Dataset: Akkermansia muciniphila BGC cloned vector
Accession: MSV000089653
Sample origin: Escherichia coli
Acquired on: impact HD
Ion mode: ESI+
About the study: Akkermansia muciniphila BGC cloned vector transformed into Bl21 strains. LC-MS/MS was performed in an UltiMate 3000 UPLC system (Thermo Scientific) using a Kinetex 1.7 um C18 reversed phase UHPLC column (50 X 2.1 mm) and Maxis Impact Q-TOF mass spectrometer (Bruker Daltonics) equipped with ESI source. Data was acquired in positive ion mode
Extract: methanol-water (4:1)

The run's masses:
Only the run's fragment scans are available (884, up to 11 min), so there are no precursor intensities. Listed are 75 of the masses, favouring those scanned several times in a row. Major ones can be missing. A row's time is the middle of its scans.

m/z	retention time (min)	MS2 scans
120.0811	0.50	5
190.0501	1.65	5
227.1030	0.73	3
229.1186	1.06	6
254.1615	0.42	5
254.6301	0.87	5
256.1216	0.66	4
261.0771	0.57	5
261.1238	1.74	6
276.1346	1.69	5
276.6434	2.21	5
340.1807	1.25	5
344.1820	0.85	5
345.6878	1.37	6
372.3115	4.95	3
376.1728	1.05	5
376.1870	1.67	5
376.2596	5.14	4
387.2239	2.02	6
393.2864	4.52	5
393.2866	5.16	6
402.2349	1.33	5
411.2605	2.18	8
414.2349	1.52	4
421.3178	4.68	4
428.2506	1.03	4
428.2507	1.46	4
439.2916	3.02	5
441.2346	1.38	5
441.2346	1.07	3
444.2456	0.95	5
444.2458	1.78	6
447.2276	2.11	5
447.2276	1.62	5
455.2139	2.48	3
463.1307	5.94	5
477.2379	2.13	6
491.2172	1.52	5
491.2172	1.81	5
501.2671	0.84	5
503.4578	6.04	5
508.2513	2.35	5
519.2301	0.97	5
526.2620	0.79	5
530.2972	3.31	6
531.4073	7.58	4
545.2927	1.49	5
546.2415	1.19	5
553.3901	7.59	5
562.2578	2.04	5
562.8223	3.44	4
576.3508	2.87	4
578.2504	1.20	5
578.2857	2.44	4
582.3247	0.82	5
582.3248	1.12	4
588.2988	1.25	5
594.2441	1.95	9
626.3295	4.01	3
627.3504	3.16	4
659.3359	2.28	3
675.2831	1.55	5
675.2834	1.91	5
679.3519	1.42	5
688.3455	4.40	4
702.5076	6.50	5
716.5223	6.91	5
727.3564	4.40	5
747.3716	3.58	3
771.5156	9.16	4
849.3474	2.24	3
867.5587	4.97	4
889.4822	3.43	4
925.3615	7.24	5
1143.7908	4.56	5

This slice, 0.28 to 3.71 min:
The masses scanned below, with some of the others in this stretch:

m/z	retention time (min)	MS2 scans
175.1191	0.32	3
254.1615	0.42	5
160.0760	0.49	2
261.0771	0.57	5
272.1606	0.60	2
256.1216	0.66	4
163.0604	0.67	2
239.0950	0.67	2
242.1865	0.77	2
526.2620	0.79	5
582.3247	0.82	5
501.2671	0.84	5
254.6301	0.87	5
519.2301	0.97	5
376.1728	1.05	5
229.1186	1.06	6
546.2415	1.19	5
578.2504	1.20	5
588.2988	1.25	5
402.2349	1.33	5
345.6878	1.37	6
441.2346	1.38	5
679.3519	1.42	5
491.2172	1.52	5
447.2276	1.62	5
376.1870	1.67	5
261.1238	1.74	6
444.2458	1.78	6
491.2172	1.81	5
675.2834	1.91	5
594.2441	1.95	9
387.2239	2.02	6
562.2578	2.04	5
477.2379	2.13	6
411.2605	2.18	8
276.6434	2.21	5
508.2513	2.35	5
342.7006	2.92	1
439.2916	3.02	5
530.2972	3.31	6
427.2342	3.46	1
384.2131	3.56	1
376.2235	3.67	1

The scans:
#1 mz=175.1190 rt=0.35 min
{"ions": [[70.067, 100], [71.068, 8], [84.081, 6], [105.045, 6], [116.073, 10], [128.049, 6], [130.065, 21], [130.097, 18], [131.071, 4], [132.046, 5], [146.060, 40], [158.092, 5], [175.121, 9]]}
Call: Ion formula C6H15N4O2+; adduct and structure open. This scan alone may not settle the call.

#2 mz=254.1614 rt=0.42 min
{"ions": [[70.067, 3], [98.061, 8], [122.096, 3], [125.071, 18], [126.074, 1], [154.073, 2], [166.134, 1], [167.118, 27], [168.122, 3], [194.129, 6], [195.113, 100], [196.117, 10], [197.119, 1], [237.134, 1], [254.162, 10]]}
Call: [M+H]+ of C11H19N5O2; a weak lead is Verpacamide A, NC(N)=NCCCC1NC(=O)C2CCCN2C1=O or something close to it.
Peak formulas, by exact mass:
- 98.061 = C5H8NO+
- 125.071 = C6H9N2O+
- 167.118 = C9H15N2O+ (C2H5N3O lost)
- 194.129 = C10H16N3O+ (CH4N2O lost)
- 195.113 = C10H15N2O2+ (CH5N3 lost)
- 254.162 = C11H20N5O2+ (precursor)

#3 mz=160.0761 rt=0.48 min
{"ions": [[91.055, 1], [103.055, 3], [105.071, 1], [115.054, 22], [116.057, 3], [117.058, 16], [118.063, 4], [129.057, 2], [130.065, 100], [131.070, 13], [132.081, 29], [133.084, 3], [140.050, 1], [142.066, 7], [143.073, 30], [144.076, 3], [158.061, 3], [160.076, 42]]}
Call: [M+H]+ of C10H9NO; best candidate, uncertain: quinolin-4-ylmethanol, OCc1ccnc2ccccc12. Class: Quinolines and derivatives.
Ranked candidates for C10H9NO [M+H]+:
- quinolin-4-ylmethanol, OCc1ccnc2ccccc12 0.60
- other 0.40
Peak formulas, by exact mass:
- 115.054 = C9H7+ (CH3NO lost)
- 117.058 = C8H7N+•
- 130.065 = C9H8N+ (CH2O lost)
- 132.081 = C9H10N+ (CO lost)
- 142.066 = C10H8N+ (H2O lost)
- 143.073 = C10H9N+•
- 160.076 = C10H10NO+ (precursor)

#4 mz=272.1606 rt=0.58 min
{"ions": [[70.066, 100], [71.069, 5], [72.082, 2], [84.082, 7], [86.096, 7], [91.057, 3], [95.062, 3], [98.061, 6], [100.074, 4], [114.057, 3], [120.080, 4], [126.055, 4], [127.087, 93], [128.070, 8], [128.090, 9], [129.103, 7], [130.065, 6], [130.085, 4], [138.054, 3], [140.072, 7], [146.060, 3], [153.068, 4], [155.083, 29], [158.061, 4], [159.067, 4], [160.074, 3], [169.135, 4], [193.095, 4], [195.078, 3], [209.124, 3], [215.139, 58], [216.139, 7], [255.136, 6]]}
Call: [M+H]+ of C12H21N3O4; a weak lead is Gly-Pro-Val, CC(C)C(NC(=O)C1CCCN1C(=O)CN)C(=O)O or something close to it. Class: Polypeptides.
Peak formulas, by exact mass:
- 70.066 = C4H8N+
- 86.096 = C5H12N+
- 126.055 = C6H8NO2+
- 127.087 = C6H11N2O+
- 128.070 = C6H10NO2+
- 129.103 = C6H13N2O+
- 130.065 = C9H8N+
- 155.083 = C7H11N2O2+
- 169.135 = C9H17N2O+
- 215.139 = C10H19N2O3+ (C2H3NO lost)

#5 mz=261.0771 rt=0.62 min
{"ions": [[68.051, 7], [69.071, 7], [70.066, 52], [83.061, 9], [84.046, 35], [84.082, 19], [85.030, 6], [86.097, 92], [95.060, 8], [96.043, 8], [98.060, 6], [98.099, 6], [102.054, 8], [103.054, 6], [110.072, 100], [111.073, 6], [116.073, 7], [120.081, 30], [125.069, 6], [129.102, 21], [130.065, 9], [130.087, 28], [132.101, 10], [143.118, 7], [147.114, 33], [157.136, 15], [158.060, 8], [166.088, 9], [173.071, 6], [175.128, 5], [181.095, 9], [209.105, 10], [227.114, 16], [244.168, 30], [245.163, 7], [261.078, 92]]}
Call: Small ions: 130.087 C6H12NO2+, 110.072 C5H8N3+, 103.054 C8H7+. Commonly read as 110.072 (histidine immonium), though other structures fit.

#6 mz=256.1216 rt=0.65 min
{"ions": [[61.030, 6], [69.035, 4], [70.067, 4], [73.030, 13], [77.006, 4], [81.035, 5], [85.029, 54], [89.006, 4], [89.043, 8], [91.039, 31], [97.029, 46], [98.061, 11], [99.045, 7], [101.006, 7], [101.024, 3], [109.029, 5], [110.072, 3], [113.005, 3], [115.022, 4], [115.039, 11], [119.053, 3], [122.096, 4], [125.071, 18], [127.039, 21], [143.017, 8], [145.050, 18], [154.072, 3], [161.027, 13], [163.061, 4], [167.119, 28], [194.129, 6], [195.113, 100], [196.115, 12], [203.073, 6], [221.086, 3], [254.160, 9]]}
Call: Ion formula C9H22NO5S+; adduct and structure open.
Peak formulas, by exact mass:
- 77.006 = C2H5OS+
- 85.029 = C4H5O2+
- 89.043 = C4H9S+
- 91.039 = C3H7O3+
- 97.029 = C5H5O2+
- 99.045 = C5H7O2+
- 101.006 = C4H5OS+
- 109.029 = C6H5O2+
- 115.039 = C5H7O3+
- 127.039 = C6H7O3+
- 143.017 = C6H7O2S+
- 145.050 = C6H9O4+
- 161.027 = C6H9O3S+
- 163.061 = C6H11O5+

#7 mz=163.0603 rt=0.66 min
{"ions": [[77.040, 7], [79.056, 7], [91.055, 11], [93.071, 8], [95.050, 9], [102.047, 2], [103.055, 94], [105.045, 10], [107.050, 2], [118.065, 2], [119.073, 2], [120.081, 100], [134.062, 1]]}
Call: Small ions: 105.045 C6H5N2+.

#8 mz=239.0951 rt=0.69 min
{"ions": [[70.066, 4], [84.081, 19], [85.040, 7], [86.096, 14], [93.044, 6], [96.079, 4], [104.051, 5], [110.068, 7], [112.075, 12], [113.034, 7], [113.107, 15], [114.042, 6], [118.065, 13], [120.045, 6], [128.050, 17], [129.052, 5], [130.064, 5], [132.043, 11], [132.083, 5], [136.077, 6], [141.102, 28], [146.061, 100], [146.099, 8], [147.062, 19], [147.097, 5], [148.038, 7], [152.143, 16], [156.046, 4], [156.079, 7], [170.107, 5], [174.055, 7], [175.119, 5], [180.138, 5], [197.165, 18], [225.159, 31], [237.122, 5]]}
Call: Small ions: 86.096 C5H12N+, 85.040 C3H5N2O+, 84.081 C5H10N+. Commonly read as 84.081 (lysine or pipecolate immonium), though other structures fit.

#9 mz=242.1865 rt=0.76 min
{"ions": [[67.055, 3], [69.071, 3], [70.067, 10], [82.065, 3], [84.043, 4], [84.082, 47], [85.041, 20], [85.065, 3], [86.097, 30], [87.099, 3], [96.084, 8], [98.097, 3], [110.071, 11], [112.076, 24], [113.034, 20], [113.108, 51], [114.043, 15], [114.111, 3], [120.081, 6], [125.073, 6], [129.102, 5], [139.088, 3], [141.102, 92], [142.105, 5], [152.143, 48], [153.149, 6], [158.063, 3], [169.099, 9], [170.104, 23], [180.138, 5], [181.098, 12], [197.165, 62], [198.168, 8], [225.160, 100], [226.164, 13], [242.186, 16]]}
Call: C12H24N3O2+; most likely C12H23N3O2 as [M+H]+. No structure assigned. Class: Carboxylic acids and derivatives.
Ranked candidates for C12H23N3O2 [M+H]+:
- 3-(4-aminobutyl)-6-(2-methylpropyl)piperazine-2,5-dione, CC(C)CC1NC(=O)C(CCCCN)NC1=O 0.27
- 3-(4-aminobutyl)-6-[(2S)-butan-2-yl]piperazine-2,5-dione, CCC(C)C1NC(=O)C(CCCCN)NC1=O (in silico) 0.08
- other 0.65
Peak formulas, by exact mass:
- 84.082 = C5H10N+
- 85.041 = C3H5N2O+
- 86.097 = C5H12N+
- 110.071 = C5H8N3+
- 112.076 = C6H10NO+
- 113.034 = C4H5N2O2+
- 113.108 = C6H13N2+
- 120.081 = C8H10N+
- 129.102 = C6H13N2O+
- 141.102 = C7H13N2O+
- 152.143 = C10H18N+ (C2H6N2O2 lost)
- 180.138 = C11H18NO+ (CH6N2O lost)
- 197.165 = C11H21N2O+ (CH3NO lost)
- 225.160 = C12H21N2O2+ (NH3 lost)
- 242.186 = C12H24N3O2+ (precursor)

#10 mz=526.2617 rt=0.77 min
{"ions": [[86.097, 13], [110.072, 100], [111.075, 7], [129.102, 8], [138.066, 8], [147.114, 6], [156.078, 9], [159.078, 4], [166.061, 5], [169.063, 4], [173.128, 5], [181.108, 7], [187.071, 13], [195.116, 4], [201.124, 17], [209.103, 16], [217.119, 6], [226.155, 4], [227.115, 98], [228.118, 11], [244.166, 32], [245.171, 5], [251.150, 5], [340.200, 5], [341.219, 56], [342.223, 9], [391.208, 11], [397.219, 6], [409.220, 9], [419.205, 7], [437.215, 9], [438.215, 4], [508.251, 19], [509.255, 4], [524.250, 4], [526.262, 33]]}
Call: [M+H]+ of C22H35N7O8; a weak lead is CC(C)CC(NC(=O)CNC(=O)C(N)CCC(=O)O)C(=O)NC(Cc1cnc[nH]1)C(=O)NC(C)C(=O)O or something close to it. Class: Polypeptides.
Ranked candidates for C22H35N7O8 [M+H]+:
- CC(C)CC(NC(=O)CNC(=O)C(N)CCC(=O)O)C(=O)NC(Cc1cnc[nH]1)C(=O)NC(C)C(=O)O 0.24
- CCC(C)C(NC(=O)CNC(=O)C(N)CCC(=O)O)C(=O)NC(Cc1cnc[nH]1)C(=O)NC(C)C(=O)O (in silico) 0.03
- other 0.73
Peak formulas, by exact mass:
- 86.097 = C5H12N+
- 110.072 = C5H8N3+
- 138.066 = C6H8N3O+
- 147.114 = C6H15N2O2+
- 156.078 = C6H10N3O2+
- 166.061 = C7H8N3O2+
- 173.128 = C8H17N2O2+
- 187.071 = C7H11N2O4+
- 201.124 = C9H17N2O3+
- 217.119 = C9H17N2O4+
- 227.115 = C9H15N4O3+
- 244.166 = C11H22N3O3+
- 391.208 = C17H31N2O8+
- 409.220 = C18H29N6O5+
- 419.205 = C19H27N6O5+
- 437.215 = C19H29N6O6+ (C3H7NO2 lost)
- 508.251 = C22H34N7O7+ (H2O lost)
- 526.262 = C22H36N7O8+ (precursor)

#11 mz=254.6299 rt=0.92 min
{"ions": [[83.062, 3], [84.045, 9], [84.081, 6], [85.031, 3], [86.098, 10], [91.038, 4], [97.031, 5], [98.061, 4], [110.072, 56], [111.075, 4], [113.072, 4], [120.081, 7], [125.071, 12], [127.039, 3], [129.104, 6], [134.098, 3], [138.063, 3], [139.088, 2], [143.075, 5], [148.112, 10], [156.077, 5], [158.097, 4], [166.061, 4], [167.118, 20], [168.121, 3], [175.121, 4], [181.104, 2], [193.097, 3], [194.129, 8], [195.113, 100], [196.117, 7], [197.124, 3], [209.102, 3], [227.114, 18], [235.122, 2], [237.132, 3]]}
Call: No confident match or formula.

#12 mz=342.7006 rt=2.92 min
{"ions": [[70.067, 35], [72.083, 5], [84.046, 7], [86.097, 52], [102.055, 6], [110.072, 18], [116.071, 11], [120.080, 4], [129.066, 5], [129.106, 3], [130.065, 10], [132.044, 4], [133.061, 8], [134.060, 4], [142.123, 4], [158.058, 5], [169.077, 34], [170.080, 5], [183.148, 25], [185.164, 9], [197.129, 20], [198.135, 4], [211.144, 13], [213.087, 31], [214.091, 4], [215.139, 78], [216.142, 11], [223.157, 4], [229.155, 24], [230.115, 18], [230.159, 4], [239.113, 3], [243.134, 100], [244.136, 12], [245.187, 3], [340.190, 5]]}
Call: Small ions: 116.071 C5H10NO2+, 110.072 C5H8N3+, 102.055 C4H8NO2+, 86.097 C5H12N+. Commonly read as 110.072 (histidine immonium), 86.097 (leucine or isoleucine immonium), though other structures fit.

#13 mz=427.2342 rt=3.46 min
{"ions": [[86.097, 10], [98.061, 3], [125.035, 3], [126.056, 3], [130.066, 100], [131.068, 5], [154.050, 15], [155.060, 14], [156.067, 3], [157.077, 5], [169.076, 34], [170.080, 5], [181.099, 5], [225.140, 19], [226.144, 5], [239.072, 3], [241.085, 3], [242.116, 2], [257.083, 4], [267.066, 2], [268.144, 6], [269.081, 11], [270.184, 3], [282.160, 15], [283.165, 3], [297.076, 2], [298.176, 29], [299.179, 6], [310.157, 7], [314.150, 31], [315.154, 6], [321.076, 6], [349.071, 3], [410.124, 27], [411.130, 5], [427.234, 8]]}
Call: Tentative composition C23H31N4O4+.
Peak formulas, by exact mass:
- 86.097 = C5H12N+
- 130.066 = C9H8N+
- 154.050 = C7H8NO3+
- 157.077 = C10H9N2+
- 169.076 = C11H9N2+
- 181.099 = C9H13N2O2+
- 225.140 = C15H17N2+
- 269.081 = C16H13O4+
- 282.160 = C17H20N3O+
- 298.176 = C14H24N3O4+
- 314.150 = C17H20N3O3+
- 427.234 = C23H31N4O4+ (precursor)

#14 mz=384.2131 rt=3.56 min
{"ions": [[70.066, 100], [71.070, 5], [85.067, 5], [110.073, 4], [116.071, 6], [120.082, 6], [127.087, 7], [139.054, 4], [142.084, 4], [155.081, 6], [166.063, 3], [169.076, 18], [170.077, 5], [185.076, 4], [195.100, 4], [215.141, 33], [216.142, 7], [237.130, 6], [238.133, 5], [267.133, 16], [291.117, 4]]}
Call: Small ions: 127.087 C6H11N2O+, 116.071 C5H10NO2+.

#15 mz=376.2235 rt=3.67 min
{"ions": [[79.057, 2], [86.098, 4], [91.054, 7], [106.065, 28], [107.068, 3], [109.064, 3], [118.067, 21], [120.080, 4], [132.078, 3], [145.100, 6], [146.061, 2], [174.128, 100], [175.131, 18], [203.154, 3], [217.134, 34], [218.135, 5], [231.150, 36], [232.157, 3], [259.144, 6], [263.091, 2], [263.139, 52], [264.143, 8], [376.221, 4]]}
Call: Tentative composition C20H30N3O4+.
Peak formulas, by exact mass:
- 91.054 = C7H7+
- 106.065 = C7H8N+
- 174.128 = C12H16N+
- 217.134 = C13H17N2O+
- 231.150 = C14H19N2O+
- 259.144 = C15H19N2O2+
- 376.221 = C20H30N3O4+ (precursor)

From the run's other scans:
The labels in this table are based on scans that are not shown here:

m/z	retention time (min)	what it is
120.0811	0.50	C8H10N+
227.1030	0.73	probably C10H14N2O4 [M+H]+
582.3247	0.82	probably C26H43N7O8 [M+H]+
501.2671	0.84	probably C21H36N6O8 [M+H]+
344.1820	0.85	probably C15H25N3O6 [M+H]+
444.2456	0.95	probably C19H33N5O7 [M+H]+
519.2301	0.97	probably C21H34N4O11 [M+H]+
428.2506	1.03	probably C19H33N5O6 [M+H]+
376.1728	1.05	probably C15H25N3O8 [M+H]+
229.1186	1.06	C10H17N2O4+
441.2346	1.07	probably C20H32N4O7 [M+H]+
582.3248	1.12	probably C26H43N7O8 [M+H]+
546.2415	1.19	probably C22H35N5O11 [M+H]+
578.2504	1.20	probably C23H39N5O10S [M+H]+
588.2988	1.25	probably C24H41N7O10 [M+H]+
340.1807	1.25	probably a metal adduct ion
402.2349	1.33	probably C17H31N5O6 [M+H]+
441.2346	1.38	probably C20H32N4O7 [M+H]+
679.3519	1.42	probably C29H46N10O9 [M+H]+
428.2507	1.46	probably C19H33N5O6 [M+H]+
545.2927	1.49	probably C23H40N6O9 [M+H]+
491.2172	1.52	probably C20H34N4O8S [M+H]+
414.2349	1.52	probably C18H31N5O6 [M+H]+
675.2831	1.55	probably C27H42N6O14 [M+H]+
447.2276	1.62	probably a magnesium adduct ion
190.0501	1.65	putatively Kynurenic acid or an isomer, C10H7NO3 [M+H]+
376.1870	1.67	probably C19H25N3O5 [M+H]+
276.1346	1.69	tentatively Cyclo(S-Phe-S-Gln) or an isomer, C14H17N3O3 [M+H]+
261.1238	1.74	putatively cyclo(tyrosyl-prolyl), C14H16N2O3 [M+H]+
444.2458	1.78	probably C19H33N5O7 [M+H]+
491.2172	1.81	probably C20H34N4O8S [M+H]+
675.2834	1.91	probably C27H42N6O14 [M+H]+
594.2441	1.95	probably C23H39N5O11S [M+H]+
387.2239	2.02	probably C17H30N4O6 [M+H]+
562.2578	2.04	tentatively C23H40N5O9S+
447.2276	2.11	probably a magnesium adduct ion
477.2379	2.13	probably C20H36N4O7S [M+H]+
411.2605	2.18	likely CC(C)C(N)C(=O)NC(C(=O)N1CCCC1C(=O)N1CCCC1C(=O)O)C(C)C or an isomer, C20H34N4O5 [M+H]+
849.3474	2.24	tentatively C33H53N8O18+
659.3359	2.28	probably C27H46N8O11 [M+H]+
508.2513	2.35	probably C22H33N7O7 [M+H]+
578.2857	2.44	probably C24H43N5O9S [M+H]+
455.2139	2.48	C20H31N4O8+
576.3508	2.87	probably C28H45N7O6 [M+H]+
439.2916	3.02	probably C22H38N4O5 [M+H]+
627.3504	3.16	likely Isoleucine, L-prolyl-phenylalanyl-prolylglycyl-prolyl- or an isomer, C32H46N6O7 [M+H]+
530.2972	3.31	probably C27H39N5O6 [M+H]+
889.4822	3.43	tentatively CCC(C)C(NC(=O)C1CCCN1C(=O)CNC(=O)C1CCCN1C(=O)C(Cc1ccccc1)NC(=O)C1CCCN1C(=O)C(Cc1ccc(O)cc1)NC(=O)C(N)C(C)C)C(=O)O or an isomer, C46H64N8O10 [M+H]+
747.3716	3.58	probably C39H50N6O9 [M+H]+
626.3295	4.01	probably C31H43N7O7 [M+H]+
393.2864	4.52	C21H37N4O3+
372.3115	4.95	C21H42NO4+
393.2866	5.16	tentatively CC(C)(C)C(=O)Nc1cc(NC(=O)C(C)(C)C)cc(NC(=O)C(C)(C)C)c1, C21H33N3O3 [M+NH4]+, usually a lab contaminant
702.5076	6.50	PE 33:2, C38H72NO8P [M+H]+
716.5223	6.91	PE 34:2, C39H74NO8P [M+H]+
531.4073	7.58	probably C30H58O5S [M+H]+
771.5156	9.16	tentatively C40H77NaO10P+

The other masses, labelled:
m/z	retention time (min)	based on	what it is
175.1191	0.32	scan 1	probably C6H15N4O2+
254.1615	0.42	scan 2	tentatively Verpacamide A or an isomer, C11H19N5O2 [M+H]+
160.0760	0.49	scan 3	tentatively quinolin-4-ylmethanol, C10H9NO [M+H]+
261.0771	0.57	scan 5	no label
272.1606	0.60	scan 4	tentatively Gly-Pro-Val or an isomer, C12H21N3O4 [M+H]+
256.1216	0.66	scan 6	C9H22NO5S+
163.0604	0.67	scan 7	no label
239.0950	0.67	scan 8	no label
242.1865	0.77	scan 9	probably C12H23N3O2 [M+H]+
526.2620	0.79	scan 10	tentatively CC(C)CC(NC(=O)CNC(=O)C(N)CCC(=O)O)C(=O)NC(Cc1cnc[nH]1)C(=O)NC(C)C(=O)O or an isomer, C22H35N7O8 [M+H]+
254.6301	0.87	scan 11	no label
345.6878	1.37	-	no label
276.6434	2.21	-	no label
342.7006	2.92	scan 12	no label
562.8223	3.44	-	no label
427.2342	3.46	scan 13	tentatively C23H31N4O4+
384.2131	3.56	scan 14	no label
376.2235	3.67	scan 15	tentatively C20H30N3O4+
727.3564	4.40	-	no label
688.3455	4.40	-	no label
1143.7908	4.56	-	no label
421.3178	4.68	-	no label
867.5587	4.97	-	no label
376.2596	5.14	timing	probably [M+H]+ of the molecule that gives 393.2866 (C21H33N3O3), usually a lab contaminant
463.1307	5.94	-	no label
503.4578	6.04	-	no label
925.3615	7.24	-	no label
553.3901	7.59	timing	probably [M+Na]+ of the molecule that gives 531.4073 (C30H58O5S)

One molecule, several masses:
- At 5.16 min, 2 masses probably come from one molecule, tentatively CC(C)(C)C(=O)Nc1cc(NC(=O)C(C)(C)C)cc(NC(=O)C(C)(C)C)c1 (C21H33N3O3), usually a lab contaminant: 393.2866 [M+NH4]+ and 376.2596 [M+H]+.
- At 7.58 min, 2 masses probably come from one molecule, C30H58O5S: 531.4073 [M+H]+ and 553.3901 [M+Na]+.